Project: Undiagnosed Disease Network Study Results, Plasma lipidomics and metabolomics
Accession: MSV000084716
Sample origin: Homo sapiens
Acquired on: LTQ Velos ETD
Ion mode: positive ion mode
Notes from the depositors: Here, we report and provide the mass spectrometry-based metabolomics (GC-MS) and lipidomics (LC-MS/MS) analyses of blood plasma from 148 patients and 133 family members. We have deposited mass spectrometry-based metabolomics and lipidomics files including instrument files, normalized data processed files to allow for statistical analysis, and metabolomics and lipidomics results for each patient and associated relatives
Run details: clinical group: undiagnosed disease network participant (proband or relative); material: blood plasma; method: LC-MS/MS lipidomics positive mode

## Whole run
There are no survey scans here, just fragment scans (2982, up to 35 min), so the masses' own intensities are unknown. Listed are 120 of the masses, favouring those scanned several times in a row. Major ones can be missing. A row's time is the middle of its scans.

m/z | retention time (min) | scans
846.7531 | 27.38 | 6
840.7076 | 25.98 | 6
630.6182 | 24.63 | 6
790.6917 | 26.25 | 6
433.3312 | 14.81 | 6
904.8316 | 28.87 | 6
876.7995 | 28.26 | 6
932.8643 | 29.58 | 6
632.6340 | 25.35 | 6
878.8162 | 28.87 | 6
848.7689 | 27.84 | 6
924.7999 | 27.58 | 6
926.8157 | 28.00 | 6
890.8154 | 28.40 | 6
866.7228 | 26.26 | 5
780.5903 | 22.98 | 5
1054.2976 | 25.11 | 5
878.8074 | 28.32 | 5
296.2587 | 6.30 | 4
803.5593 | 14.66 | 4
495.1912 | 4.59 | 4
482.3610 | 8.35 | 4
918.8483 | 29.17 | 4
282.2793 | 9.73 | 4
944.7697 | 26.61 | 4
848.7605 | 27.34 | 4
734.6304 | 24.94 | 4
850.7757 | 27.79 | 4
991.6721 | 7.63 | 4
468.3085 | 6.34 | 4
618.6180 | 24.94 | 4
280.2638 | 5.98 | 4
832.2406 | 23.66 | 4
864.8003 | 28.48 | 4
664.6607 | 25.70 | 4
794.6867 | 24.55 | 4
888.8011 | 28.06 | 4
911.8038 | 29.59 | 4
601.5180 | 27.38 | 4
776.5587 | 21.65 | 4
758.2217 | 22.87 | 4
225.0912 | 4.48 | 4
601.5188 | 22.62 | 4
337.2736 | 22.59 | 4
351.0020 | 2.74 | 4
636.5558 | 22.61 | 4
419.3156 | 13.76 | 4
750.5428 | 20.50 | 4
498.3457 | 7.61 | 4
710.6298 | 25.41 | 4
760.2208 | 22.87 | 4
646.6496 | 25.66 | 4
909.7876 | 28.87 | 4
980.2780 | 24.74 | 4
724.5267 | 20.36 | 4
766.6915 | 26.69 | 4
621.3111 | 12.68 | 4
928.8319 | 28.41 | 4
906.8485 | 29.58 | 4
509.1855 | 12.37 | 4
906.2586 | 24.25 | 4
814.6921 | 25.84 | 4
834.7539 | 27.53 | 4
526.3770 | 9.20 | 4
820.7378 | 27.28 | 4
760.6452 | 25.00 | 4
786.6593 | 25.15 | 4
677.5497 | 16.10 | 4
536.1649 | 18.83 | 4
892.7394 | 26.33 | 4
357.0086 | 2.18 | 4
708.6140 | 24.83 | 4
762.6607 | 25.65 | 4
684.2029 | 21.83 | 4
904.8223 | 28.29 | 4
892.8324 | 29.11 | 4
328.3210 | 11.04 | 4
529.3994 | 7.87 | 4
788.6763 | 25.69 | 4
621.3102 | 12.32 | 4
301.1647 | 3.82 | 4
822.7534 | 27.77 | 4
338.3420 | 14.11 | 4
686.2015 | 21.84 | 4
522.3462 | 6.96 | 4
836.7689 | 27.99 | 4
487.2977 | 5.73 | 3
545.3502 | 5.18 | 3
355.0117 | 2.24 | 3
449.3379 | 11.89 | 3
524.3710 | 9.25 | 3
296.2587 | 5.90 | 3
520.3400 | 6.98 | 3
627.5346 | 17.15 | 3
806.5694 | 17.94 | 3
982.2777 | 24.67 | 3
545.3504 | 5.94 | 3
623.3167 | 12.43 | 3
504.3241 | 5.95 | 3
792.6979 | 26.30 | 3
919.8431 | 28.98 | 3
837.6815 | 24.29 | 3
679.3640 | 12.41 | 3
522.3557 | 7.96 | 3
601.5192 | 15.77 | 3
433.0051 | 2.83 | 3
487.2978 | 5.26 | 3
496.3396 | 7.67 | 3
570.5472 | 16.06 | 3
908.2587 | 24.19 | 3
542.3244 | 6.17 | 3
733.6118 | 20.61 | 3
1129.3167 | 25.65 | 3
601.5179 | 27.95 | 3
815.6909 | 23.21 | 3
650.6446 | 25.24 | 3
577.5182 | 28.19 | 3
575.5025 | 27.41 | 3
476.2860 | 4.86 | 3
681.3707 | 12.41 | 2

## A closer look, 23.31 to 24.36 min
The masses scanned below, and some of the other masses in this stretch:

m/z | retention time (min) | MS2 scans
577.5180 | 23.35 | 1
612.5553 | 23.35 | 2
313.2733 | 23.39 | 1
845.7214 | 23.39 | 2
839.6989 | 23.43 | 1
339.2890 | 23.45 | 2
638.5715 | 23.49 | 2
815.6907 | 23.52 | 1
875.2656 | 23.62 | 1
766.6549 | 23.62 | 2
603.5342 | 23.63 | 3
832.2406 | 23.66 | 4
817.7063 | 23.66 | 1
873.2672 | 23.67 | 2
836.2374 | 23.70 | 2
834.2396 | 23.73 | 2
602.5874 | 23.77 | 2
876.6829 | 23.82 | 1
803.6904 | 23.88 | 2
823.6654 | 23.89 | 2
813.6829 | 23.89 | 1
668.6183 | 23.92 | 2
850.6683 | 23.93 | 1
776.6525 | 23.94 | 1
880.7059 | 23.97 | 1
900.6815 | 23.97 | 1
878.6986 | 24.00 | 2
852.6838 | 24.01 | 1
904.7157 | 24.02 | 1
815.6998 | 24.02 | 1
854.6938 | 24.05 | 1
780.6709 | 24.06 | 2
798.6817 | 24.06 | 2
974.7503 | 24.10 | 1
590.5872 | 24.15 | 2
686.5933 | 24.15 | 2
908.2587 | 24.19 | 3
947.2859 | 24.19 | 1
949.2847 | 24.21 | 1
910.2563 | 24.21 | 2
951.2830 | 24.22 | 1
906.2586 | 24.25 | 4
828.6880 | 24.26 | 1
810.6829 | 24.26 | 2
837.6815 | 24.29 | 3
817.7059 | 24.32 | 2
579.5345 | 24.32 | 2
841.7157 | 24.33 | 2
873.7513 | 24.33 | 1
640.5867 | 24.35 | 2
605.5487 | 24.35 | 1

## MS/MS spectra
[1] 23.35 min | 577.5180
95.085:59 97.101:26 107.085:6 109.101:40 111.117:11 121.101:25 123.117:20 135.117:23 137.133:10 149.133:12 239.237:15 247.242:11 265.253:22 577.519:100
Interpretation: Fragment formulas: 109.101 C8H13+, 95.085 C7H11+. Ion formula C37H69O4+; adduct and structure open. Estimated probability 1.00.

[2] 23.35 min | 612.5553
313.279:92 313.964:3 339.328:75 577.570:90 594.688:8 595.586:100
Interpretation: Ion formula C37H74NO5+; adduct and structure open. A better scan would help confirm this.

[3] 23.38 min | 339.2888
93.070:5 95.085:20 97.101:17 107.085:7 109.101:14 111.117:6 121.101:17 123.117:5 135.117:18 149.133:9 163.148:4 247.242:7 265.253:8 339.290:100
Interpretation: Ion formula C21H39O3+; adduct and structure open. Estimated probability 1.00.

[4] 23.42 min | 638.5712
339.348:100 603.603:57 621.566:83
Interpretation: Reads as inorganic or metal-containing ion. Estimated probability 0.80.

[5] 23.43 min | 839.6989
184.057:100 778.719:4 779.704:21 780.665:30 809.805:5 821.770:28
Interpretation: Ion formula probably C49H96N2O6P+. A better scan would help confirm this. Some main peaks are unassigned, so the spectrum may be mixed.

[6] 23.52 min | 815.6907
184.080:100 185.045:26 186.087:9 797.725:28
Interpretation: Ion formula probably C47H94N2O6P+. The selected precursor is its M+2 isotope peak.

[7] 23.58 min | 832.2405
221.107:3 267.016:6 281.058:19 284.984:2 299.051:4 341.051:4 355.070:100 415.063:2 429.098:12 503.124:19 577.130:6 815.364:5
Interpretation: Reads as siloxane background ion. A better scan would help confirm this. Estimated probability 0.93.

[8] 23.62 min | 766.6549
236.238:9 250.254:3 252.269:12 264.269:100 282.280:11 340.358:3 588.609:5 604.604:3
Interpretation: Likely formula C46H89NO8 ([M+H-H2O]+, ion C46H88NO7+). Estimated probability 0.99. Likely class: Sphingolipids.

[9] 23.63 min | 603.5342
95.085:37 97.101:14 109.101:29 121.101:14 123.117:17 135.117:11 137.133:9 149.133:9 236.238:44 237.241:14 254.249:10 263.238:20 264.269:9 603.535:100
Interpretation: Ion formula C39H71O4+; adduct and structure open. Estimated probability 0.94. Likely class: Glycerolipids.

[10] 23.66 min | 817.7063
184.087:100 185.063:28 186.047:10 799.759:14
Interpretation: Ion formula probably C47H96N2O6P+. The selected precursor is its M+2 isotope peak.

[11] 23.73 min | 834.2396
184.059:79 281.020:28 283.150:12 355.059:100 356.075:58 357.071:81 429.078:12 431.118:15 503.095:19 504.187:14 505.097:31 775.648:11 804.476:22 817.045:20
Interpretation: Reads as siloxane background ion. A better scan would help confirm this. Estimated probability 0.93.

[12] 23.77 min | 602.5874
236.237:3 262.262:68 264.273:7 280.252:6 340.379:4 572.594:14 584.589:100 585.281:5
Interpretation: Ion formula probably C40H76NO2+. Some main peaks are unassigned, so the spectrum may be mixed.

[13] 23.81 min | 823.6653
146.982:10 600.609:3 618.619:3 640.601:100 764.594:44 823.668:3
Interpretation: Likely formula C46H93N2O6P ([M+Na]+, ion C46H93N2NaO6P+). Estimated probability 0.92.

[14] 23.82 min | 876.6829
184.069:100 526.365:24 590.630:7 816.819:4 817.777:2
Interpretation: Ion formula probably C52H95NO7P+. Some main peaks are unassigned, so the spectrum may be mixed.

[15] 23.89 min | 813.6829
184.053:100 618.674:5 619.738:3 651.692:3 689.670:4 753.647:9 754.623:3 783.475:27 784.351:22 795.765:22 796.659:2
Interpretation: Likely the lipid SM 42:2;O2 (C47H93N2O6P, [M+H]+). A better scan would help confirm this. Estimated probability 0.75.

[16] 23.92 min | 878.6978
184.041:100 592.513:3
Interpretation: Ion formula probably C52H97NO7P+. A better scan would help confirm this.

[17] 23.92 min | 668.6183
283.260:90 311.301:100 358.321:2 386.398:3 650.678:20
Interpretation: Ion formula probably C41H82NO5+. A better scan would help confirm this.

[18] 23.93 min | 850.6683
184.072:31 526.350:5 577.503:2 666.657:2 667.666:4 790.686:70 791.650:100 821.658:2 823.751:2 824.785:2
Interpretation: Ion formula probably C50H93NO7P+. A better scan would help confirm this. Estimated probability 0.70.

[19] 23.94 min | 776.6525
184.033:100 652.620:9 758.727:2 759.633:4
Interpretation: Ion formula probably C44H91NO7P+. A better scan would help confirm this.

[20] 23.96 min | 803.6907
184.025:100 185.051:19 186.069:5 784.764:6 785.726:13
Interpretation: Ion formula probably C46H94N2O6P+. The selected precursor is its M+2 isotope peak. Estimated probability 0.76.

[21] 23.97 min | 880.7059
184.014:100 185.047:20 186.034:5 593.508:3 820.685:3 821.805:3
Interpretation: A weak lead: PC O-44:5, C52H96NO7P, [M+H]+. The selected precursor is its M+2 isotope peak. Estimated probability 0.63.

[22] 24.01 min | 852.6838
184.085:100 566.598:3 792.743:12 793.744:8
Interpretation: Ion formula probably C50H95NO7P+. Estimated probability 0.81. Likely class: Glycerophospholipids. A better scan would help confirm this.

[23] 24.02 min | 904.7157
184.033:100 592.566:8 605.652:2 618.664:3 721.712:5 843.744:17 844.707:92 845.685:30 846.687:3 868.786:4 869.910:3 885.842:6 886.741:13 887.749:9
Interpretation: Ion formula probably C54H99NO7P+. A better scan would help confirm this.

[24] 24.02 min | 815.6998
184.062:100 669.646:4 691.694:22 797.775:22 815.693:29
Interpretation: Ion formula probably C47H96N2O6P+.

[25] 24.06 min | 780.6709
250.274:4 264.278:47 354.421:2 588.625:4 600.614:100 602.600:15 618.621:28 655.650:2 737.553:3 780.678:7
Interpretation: Mass differences fit C6H10O5 to 618.621. Ion formula probably C47H90NO7+. This ion alone may not settle the call.

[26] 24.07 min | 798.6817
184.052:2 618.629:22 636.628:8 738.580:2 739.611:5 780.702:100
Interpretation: Ion formula probably C47H92NO8+. Some main peaks are unassigned, so the spectrum may be mixed.

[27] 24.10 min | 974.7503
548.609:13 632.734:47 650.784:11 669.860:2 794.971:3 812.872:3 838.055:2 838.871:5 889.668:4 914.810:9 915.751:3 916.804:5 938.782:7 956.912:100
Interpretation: Ion formula probably C54H104NO13+. A better scan would help confirm this.

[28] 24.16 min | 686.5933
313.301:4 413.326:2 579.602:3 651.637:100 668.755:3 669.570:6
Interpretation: Ion formula probably C40H80NO7+. A better scan would help confirm this. Some main peaks are unassigned, so the spectrum may be mixed.

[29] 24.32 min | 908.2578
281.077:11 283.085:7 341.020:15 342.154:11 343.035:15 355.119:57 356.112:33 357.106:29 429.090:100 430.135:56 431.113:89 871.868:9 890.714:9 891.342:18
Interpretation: Reads as siloxane background ion. A better scan would help confirm this. Estimated probability 0.93.

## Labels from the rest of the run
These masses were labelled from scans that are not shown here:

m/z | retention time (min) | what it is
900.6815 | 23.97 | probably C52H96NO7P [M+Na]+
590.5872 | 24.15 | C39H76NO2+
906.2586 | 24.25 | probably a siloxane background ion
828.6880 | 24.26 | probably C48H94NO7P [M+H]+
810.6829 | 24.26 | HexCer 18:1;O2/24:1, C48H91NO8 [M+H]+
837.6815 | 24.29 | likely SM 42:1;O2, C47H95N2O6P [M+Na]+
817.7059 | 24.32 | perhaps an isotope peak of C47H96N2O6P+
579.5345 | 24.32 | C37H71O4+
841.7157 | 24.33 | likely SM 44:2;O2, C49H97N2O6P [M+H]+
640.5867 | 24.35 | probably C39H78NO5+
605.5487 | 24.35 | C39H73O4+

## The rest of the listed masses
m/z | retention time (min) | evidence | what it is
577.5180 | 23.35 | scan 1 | C37H69O4+
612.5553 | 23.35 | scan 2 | probably C37H74NO5+
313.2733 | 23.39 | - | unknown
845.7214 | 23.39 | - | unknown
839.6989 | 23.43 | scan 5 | tentatively C49H96N2O6P+ (the spectrum may be mixed)
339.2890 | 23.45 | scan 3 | C21H39O3+
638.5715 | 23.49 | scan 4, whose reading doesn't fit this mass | unknown
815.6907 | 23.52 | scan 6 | perhaps an isotope peak of C47H94N2O6P+
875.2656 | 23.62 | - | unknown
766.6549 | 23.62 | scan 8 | probably C46H89NO8 [M+H-H2O]+
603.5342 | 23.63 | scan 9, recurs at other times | C39H71O4+ (perhaps background, or a peak's tail)
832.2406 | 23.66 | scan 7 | probably a siloxane background ion
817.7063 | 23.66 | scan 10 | perhaps an isotope peak of C47H96N2O6P+
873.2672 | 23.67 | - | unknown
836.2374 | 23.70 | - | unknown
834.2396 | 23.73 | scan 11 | probably a siloxane background ion
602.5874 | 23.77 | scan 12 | tentatively C40H76NO2+ (the spectrum may be mixed)
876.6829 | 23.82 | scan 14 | tentatively C52H95NO7P+ (the spectrum may be mixed)
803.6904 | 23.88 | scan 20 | perhaps an isotope peak of C46H94N2O6P+
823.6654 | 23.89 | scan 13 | probably C46H93N2O6P [M+Na]+
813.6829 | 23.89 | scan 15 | likely SM 42:2;O2, C47H93N2O6P [M+H]+
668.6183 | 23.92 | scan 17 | tentatively C41H82NO5+
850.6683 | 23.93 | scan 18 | tentatively C50H93NO7P+
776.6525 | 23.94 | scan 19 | tentatively C44H91NO7P+
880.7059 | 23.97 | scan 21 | perhaps an isotope peak of C52H97NO7P+
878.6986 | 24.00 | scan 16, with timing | probably [M+H]+ of the molecule that gives 900.6815 (C52H96NO7P)
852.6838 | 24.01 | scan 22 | tentatively C50H95NO7P+
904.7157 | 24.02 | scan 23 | tentatively C54H99NO7P+
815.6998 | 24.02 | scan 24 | tentatively C47H96N2O6P+
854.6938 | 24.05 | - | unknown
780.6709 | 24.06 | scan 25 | tentatively C47H90NO7+
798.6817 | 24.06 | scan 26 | tentatively C47H92NO8+ (the spectrum may be mixed)
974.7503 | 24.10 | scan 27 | tentatively C54H104NO13+
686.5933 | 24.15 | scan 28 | tentatively C40H80NO7+ (the spectrum may be mixed)
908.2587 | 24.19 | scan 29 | probably a siloxane background ion
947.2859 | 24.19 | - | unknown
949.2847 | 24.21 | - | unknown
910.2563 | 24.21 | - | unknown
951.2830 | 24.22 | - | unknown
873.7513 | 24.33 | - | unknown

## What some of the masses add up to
- At 23.97 min, 2 masses probably come from one molecule, C52H96NO7P: 900.6815 [M+Na]+ and 878.6986 [M+H]+.